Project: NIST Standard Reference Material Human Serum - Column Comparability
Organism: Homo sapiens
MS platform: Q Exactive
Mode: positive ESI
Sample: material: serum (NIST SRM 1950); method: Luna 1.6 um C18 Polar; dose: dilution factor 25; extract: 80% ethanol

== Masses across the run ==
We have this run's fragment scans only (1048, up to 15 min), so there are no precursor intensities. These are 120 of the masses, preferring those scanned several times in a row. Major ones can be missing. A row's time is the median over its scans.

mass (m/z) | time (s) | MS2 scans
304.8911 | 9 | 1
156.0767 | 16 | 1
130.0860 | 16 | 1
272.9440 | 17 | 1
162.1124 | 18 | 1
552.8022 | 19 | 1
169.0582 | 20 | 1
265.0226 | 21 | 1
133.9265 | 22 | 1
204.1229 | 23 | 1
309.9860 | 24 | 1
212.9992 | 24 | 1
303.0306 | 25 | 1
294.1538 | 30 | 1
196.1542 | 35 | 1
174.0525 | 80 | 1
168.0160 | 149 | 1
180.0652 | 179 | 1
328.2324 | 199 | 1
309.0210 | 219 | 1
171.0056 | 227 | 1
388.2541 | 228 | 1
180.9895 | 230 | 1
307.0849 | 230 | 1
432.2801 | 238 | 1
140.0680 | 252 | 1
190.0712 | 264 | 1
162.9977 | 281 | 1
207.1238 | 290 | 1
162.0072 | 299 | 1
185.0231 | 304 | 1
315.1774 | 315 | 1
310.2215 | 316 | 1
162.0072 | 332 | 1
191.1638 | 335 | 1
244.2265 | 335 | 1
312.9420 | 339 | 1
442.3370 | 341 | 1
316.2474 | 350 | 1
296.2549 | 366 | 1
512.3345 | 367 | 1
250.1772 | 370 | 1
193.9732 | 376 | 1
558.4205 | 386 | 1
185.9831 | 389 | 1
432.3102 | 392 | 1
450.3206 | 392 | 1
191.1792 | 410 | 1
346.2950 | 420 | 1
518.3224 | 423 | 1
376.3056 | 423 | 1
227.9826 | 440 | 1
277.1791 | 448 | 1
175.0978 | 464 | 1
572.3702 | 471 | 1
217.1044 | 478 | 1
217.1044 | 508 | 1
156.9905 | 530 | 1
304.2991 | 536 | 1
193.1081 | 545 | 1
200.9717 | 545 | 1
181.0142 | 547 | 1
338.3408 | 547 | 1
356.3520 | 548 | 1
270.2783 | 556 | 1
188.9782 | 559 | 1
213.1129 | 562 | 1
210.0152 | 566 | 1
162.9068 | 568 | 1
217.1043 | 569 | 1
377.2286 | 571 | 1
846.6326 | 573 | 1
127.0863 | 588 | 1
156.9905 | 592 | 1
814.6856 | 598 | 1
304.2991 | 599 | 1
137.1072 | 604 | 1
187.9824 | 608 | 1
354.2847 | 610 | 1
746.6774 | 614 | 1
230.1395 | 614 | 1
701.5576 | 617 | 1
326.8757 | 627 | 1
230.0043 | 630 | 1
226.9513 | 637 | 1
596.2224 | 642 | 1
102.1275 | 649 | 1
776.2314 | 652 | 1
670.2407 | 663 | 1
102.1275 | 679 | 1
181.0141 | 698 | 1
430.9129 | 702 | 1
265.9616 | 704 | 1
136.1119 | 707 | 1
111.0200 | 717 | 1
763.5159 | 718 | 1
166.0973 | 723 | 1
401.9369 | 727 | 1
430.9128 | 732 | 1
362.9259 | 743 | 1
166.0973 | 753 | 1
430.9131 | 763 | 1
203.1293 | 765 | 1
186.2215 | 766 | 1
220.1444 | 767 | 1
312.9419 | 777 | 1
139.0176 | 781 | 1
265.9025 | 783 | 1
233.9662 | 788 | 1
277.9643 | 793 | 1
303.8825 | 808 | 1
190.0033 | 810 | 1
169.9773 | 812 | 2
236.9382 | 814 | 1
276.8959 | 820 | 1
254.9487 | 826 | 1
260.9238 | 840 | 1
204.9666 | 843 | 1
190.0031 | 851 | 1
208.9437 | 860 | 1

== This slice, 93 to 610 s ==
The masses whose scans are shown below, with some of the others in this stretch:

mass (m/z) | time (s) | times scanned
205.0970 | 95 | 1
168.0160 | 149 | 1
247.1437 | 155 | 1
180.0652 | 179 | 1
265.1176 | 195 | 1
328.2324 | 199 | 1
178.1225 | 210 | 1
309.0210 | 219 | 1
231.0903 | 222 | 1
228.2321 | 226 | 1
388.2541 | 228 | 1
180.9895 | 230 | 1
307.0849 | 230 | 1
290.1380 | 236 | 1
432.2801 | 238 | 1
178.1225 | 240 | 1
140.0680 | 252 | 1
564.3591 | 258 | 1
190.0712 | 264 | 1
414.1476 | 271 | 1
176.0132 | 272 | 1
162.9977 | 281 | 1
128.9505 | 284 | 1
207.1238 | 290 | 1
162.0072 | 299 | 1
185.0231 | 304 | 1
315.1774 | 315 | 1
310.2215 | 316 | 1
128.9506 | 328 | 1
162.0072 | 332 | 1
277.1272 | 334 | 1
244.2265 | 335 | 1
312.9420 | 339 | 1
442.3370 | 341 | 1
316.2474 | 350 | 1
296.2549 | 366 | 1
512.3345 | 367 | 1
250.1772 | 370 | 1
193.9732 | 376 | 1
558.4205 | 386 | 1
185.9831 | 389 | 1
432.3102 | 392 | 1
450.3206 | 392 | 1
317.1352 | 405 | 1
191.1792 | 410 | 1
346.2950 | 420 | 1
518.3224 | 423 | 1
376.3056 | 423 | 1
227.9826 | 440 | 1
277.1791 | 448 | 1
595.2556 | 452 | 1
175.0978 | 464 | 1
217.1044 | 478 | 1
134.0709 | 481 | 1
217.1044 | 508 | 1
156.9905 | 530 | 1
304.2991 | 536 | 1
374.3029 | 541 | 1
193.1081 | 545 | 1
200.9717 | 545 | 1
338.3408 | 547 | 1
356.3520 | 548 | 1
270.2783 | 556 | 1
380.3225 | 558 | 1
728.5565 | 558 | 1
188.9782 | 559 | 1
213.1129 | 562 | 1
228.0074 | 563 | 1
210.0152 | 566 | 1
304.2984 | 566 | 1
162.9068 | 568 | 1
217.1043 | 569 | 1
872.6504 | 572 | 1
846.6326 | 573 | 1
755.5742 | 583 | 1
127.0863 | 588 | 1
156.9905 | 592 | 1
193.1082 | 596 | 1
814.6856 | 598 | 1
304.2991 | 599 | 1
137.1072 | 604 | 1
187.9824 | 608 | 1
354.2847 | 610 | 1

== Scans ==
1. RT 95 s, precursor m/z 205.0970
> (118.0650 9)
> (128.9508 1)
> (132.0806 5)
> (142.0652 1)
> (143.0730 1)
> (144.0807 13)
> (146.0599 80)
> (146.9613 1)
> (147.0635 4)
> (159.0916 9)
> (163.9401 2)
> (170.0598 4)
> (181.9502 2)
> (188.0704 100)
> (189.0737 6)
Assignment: Neutral formula C11H12N2O2 ([M+H]+); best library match Tryptophan, SMILES NC(Cc1c[nH]c2ccccc12)C(=O)O. The isomer O=C(O)CNCc1c[nH]c2ccccc12 fits about as well. Compound class: Organoheterocyclic compounds / Indoles and derivatives.
Peak assignments: 118.0650 C8H8N+; 132.0806 C9H10N+; 142.0652 C10H8N+; 144.0807 C10H10N+; 146.0599 C9H8NO+; 159.0916 C10H11N2+; 170.0598 C11H8NO+; 188.0704 C11H10NO2+

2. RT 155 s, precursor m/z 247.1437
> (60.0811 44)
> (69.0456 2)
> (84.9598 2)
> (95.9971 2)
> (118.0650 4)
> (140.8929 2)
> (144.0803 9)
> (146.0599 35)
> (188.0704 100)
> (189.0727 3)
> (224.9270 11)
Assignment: [M+H]+, C14H18N2O2, C(Cc1c[nH]c2ccccc12)(C(=O)[O-])[N+](C)(C)C, Hypaphorine [level 2]. Compound class: Organic acids and derivatives / Carboxylic acids and derivatives.
Peak assignments: 60.0811 C3H10N+ protonated trimethylamine; 118.0650 C8H8N+ (*c1c[nH]c2ccccc12); 144.0803 C10H10N+; 146.0599 C9H8NO+; 188.0704 C11H10NO2+

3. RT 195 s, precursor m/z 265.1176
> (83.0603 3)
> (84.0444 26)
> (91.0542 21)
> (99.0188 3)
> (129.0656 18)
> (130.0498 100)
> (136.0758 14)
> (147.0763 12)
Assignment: [M+H]+, C13H16N2O4, NC(=O)CCC(NC(=O)Cc1ccccc1)C(=O)O, Phenylacetylglutamine [level 2] No standard was run, so an isomer is possible.
Peak assignments: 83.0603 C4H7N2+; 84.0444 C4H6NO+; 91.0542 C7H7+ benzyl/tropylium; 129.0656 C5H9N2O2+; 130.0498 C5H8NO3+ (*C(CCC(N)=O)C(=O)O); 136.0758 C8H10NO+ (*NC(=O)Cc1ccccc1); 147.0763 C5H11N2O3+ (*NC(CCC(N)=O)C(=O)O)

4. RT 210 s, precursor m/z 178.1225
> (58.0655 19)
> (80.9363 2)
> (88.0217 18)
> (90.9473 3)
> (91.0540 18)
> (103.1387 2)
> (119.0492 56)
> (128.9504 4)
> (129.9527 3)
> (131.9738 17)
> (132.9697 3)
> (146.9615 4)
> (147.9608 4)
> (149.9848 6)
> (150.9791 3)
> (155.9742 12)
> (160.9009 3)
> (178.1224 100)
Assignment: Composition C11H16NO+; not identified further.
Possible structures for C11H16NO [M]+ (probability): trimethyl(phenacyl)azanium, C[N+](C)(C)CC(=O)c1ccccc1, p=0.23; (3-formylphenyl)methyl-trimethylazanium, C[N+](C)(C)Cc1cccc(C=O)c1, p=0.18; (2-formylphenyl)methyl-trimethylazanium, C[N+](C)(C)Cc1ccccc1C=O, p=0.17; (4-formylphenyl)methyl-trimethylazanium, C[N+](C)(C)Cc1ccc(C=O)cc1, p=0.04; something else, p=0.38
Peak assignments: 58.0655 C3H8N+; 91.0540 C7H7+; 119.0492 C8H7O+; 178.1224 C11H16NO+ precursor

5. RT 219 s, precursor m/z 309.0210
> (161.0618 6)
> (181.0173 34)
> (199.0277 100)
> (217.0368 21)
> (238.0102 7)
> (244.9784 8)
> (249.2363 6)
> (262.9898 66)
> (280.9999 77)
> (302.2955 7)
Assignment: Reads as calcium adduct ion (CaC11H13N2O4S+).

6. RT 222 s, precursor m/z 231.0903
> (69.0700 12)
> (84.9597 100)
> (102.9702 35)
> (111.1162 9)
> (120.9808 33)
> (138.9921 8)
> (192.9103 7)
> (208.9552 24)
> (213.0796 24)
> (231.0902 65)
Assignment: Reads as calcium adduct ion (CaC9H19O4+).

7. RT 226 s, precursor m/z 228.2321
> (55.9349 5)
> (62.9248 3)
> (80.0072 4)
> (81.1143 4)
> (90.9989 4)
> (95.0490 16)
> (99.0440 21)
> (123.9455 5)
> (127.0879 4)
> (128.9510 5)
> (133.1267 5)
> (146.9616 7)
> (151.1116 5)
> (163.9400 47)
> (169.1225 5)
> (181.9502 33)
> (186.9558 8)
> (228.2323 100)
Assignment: Ion formula probably C14H30NO+. The call may need more than this one scan.

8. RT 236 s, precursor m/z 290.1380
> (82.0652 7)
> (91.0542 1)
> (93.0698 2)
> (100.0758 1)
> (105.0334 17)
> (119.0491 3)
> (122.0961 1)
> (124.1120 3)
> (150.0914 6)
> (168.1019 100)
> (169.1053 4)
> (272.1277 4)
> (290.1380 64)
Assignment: Putatively Benzoylecgonine (C16H19NO4, [M+H]+): c1cccc(C(=O)OC2CC3CCC(C2C(=O)O)N3C)c1 Isomers are not excluded. (Benzenoids / Benzene and substituted derivatives).
Peak assignments: 82.0652 C5H8N+; 91.0542 C7H7+; 93.0698 C7H9+; 100.0758 C5H10NO+; 105.0334 C7H5O+ benzoyl; 119.0491 C8H7O+; 122.0961 C8H12N+; 124.1120 C8H14N+; 150.0914 C9H12NO+; 168.1019 C9H14NO2+ (*C1CC2CCC(C1C(=O)O)N2C); 272.1277 C16H18NO3+; 290.1380 C16H20NO4+ precursor

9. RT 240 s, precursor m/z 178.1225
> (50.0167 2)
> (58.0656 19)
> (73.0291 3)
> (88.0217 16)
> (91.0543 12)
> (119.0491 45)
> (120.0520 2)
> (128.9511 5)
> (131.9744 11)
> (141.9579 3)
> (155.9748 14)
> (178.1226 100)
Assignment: Composition C11H16NO+; not identified further.
Peak assignments: 58.0656 C3H8N+; 91.0543 C7H7+; 119.0491 C8H7O+; 178.1226 C11H16NO+ precursor

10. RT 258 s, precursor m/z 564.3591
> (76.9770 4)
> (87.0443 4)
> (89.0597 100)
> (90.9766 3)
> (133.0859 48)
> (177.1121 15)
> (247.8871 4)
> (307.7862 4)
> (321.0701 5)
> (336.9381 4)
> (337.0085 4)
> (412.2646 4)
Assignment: [M+NH4]+ of C24H50O13: dodecaethylene glycol, OCCOCCOCCOCCOCCOCCOCCOCCOCCOCCOCCOCCO. Class: Organooxygen compounds.
Possible structures for C24H50O13 [M+NH4]+ (probability): dodecaethylene glycol, OCCOCCOCCOCCOCCOCCOCCOCCOCCOCCOCCOCCO, p=0.95; something else, p=0.05
Peak assignments: 87.0443 C4H7O2+; 89.0597 C4H9O2+ (*CCOCCO); 133.0859 C6H13O3+ (*CCOCCOCCO); 177.1121 C8H17O4+ (*CCOCCOCCOCCO)

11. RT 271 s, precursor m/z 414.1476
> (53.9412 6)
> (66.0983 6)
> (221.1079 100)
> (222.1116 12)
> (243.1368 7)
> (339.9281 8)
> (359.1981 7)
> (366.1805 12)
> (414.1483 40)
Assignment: Ion C21H24N3O4S+, likely [M+H]+ of C21H23N3O4S; structure open.

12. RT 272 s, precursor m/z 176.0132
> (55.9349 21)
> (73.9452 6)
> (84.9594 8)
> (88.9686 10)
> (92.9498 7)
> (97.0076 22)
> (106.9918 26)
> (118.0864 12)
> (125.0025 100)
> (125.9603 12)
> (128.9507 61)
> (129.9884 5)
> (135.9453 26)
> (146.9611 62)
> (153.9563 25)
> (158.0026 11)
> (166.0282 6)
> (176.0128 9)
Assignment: Losses from the precursor: H2O to 158.0026. Formula: undetermined. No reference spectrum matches.

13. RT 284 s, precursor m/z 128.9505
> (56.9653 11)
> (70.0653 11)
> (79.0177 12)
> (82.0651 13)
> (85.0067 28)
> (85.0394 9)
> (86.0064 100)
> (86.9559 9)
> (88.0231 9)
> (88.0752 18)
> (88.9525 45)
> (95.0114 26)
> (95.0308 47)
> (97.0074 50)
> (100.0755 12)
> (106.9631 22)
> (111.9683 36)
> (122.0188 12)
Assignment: Formula: undetermined. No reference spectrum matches.

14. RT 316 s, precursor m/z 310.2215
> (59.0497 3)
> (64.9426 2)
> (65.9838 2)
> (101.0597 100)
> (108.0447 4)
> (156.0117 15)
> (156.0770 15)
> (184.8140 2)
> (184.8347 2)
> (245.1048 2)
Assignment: Tentative formulas, best first: C14H32NO6+, score 0.40. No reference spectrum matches.

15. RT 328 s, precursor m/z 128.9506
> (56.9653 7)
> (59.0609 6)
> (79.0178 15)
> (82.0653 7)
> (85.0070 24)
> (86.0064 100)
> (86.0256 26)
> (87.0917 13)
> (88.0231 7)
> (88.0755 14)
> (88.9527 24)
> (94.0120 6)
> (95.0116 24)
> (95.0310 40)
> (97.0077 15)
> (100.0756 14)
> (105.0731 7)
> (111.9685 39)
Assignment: Formula: undetermined. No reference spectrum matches.

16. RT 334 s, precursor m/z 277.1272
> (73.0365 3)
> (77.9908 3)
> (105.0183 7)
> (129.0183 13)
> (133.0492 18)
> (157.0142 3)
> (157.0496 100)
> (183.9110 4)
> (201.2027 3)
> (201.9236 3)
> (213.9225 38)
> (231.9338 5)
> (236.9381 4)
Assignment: Likely Triethyl citrate, CCOC(=O)CC(O)(CC(=O)OCC)C(=O)OCC or a close isomer (C12H20O7, [M+H]+).
Possible structures for C12H20O7 [M+H]+ (probability): Triethyl citrate, CCOC(=O)CC(O)(CC(=O)OCC)C(=O)OCC, p=0.41; CCOC(=O)C1OC(C)(OCC)OC1C(=O)OCC, p=0.04; something else, p=0.55
Peak assignments: 105.0183 C3H5O4+; 129.0183 C5H5O4+; 133.0492 C5H9O4+; 157.0496 C7H9O4+

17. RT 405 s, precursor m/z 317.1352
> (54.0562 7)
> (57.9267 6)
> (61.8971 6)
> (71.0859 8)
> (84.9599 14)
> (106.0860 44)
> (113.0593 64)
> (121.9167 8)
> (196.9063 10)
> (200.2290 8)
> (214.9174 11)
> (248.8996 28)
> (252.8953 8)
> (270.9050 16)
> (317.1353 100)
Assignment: Formula: undetermined. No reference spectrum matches.

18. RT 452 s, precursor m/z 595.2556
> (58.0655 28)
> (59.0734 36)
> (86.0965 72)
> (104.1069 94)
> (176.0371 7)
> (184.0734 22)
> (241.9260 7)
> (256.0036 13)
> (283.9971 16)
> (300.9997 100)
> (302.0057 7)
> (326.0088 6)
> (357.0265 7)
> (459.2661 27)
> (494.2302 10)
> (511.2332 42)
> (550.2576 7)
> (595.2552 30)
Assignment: Formula: undetermined. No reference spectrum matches.

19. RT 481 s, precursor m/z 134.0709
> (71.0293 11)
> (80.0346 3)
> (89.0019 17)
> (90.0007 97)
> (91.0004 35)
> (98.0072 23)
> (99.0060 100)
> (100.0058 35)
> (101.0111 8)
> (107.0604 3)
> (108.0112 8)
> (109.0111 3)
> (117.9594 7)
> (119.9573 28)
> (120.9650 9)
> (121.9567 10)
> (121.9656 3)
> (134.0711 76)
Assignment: Composition C7H8N3+; not identified further. This scan alone may not settle the call. Some main peaks are unassigned, so the spectrum may be mixed.

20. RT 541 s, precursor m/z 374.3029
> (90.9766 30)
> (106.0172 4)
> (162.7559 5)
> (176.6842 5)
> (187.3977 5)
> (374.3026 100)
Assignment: Composition C22H41NNaO2+; not identified further. Another ion of the same compound would help confirm this.

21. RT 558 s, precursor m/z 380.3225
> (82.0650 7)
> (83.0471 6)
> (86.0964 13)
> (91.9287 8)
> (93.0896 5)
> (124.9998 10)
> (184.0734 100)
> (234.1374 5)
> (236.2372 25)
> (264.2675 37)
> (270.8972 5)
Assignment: Formula: undetermined. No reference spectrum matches.

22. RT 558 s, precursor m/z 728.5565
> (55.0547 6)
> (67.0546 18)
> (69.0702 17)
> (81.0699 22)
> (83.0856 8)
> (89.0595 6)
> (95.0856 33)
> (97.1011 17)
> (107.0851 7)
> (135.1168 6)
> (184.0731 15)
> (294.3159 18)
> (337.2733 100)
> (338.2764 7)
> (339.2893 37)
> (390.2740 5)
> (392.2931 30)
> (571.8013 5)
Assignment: Ion C41H79NO7P+, likely [M+H]+ of C41H78NO7P; structure open. Class: Glycerophospholipids.
Peak assignments: 55.0547 C4H7+; 67.0546 C5H7+; 69.0702 C5H9+; 81.0699 C6H9+; 83.0856 C6H11+; 95.0856 C7H11+; 97.1011 C7H13+; 107.0851 C8H11+; 135.1168 C10H15+; 184.0731 C5H15NO4P+; 294.3159 C20H40N+; 337.2733 C21H37O3+; 339.2893 C21H39O3+

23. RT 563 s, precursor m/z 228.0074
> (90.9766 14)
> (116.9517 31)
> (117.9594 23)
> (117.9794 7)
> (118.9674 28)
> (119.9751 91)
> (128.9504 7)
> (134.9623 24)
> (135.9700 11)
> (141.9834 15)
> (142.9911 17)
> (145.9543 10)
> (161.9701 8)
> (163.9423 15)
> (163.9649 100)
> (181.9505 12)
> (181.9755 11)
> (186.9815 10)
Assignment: Likely inorganic or metal-containing ion.

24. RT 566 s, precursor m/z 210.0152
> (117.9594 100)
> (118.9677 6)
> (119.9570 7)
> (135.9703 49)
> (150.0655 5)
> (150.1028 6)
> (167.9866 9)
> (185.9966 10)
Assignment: Likely inorganic or metal-containing ion.

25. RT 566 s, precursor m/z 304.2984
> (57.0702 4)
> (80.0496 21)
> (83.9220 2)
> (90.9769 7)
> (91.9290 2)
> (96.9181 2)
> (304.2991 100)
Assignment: Likely Cetylpyridinium, CCCCCCCCCCCCCCCC[n+]1ccccc1 or a close isomer (C21H38N, [M]+). Class: Pyridines and derivatives.
Peak assignments: 57.0702 C4H9+; 80.0496 C5H6N+; 304.2991 C21H38N+ precursor

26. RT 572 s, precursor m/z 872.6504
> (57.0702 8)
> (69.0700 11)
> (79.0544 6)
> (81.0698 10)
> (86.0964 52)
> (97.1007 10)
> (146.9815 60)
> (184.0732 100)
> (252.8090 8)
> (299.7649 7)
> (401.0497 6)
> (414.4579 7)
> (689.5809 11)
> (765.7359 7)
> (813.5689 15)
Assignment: Ion formula probably C50H92NNaO7P+. Another ion of the same compound would help confirm this.
Peak assignments: 57.0702 C4H9+; 69.0700 C5H9+; 79.0544 C6H7+; 81.0698 C6H9+; 86.0964 C5H12N+; 97.1007 C7H13+; 146.9815 C2H5NaO4P+

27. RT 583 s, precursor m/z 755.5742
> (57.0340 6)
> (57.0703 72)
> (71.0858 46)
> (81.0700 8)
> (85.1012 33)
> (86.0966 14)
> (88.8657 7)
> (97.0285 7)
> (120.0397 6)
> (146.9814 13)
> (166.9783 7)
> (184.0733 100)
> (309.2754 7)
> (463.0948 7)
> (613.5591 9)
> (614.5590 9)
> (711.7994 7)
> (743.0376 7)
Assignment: Formula: undetermined. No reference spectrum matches.

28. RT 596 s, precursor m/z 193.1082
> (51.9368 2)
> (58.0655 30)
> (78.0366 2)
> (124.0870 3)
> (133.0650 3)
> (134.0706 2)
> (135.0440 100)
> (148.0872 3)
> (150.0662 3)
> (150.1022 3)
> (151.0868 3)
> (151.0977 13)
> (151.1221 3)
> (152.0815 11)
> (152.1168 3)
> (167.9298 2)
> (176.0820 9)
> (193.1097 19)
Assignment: Ion formula probably C9H13N4O+. Another ion of the same compound would help confirm this.

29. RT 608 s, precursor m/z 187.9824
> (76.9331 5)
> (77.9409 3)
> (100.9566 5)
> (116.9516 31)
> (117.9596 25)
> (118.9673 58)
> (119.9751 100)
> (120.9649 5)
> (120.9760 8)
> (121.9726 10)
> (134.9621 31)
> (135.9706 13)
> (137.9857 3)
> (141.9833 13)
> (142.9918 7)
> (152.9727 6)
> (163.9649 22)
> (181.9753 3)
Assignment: Likely inorganic or metal-containing ion.

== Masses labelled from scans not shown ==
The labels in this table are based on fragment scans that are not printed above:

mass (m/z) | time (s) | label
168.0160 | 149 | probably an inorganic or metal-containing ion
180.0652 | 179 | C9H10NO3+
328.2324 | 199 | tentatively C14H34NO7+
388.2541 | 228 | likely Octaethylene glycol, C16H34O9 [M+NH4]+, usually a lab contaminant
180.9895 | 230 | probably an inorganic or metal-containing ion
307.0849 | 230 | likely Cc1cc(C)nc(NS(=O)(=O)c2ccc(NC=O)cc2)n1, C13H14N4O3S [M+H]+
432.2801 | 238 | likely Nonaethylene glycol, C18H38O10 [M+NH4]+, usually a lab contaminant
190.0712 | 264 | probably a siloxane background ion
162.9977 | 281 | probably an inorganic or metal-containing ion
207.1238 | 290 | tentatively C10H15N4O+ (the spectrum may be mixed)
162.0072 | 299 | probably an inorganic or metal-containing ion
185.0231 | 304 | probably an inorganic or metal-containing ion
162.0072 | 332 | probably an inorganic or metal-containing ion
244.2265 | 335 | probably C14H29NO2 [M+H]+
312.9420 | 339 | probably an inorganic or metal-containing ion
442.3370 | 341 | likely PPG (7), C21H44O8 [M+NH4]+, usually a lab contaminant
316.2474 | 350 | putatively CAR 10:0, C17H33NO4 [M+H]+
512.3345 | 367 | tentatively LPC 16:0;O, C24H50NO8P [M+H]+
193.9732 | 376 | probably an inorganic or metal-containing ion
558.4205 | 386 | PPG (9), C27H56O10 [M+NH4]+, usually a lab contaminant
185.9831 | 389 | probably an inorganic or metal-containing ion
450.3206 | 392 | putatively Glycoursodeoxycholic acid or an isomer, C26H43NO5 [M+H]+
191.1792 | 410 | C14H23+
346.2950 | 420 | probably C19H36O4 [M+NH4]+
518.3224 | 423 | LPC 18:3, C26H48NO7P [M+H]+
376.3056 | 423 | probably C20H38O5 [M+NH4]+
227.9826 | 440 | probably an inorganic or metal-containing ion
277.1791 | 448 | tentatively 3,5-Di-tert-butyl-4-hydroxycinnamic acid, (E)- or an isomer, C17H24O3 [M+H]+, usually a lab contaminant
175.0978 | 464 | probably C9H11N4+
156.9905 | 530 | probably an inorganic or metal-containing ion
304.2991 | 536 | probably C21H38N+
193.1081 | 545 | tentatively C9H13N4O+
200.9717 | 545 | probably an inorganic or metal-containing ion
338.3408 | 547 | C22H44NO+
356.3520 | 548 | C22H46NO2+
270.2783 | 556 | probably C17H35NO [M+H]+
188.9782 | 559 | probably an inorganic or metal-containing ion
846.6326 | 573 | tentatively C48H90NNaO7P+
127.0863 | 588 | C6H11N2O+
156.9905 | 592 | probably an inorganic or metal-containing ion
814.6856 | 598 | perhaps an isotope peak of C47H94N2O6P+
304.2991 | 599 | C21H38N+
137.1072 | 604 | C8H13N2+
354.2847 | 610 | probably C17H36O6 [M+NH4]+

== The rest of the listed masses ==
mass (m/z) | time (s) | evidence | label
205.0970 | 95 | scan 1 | putatively Tryptophan or an isomer, C11H12N2O2 [M+H]+
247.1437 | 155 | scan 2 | putatively Hypaphorine, C14H18N2O2 [M+H]+
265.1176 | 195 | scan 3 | putatively Phenylacetylglutamine, C13H16N2O4 [M+H]+
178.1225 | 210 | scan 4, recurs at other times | C11H16NO+ (perhaps background, or a peak's tail)
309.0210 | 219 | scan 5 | probably a calcium adduct ion
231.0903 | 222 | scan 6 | probably a calcium adduct ion
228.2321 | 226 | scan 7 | tentatively C14H30NO+
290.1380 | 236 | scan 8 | putatively Benzoylecgonine, C16H19NO4 [M+H]+
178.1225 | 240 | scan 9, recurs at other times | C11H16NO+ (perhaps background, or a peak's tail)
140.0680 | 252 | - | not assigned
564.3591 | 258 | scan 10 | dodecaethylene glycol, C24H50O13 [M+NH4]+, usually a lab contaminant
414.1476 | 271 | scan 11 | probably C21H23N3O4S [M+H]+
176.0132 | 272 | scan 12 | not assigned
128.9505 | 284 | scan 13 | not assigned
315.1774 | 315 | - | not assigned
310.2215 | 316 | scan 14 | not assigned
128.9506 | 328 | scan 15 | not assigned
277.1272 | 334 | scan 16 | likely Triethyl citrate or an isomer, C12H20O7 [M+H]+, usually a lab contaminant
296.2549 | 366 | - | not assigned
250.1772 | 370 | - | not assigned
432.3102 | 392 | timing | probably [M+H-H2O]+ of the molecule that gives 450.3206 (putatively Glycoursodeoxycholic acid or an isomer)
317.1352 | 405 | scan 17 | not assigned
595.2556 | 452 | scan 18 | not assigned
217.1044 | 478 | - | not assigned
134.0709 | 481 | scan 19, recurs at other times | probably C7H8N3+ (the spectrum may be mixed) (perhaps background, or a peak's tail)
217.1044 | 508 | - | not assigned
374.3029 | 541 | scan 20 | probably C22H41NNaO2+
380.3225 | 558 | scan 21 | not assigned
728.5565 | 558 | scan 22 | probably C41H78NO7P [M+H]+
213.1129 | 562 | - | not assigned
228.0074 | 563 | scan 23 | probably an inorganic or metal-containing ion
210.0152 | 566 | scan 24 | probably an inorganic or metal-containing ion
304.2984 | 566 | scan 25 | likely Cetylpyridinium or an isomer, C21H38N [M]+, usually a lab contaminant
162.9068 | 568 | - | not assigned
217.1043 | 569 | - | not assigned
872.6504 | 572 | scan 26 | tentatively C50H92NNaO7P+
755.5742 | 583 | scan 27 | not assigned
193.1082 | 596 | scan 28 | tentatively C9H13N4O+
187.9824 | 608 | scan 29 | probably an inorganic or metal-containing ion

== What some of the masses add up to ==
- At 392 s, 2 masses probably come from one molecule, putatively Glycoursodeoxycholic acid or an isomer (C26H43NO5): 450.3206 [M+H]+ and 432.3102 [M+H-H2O]+.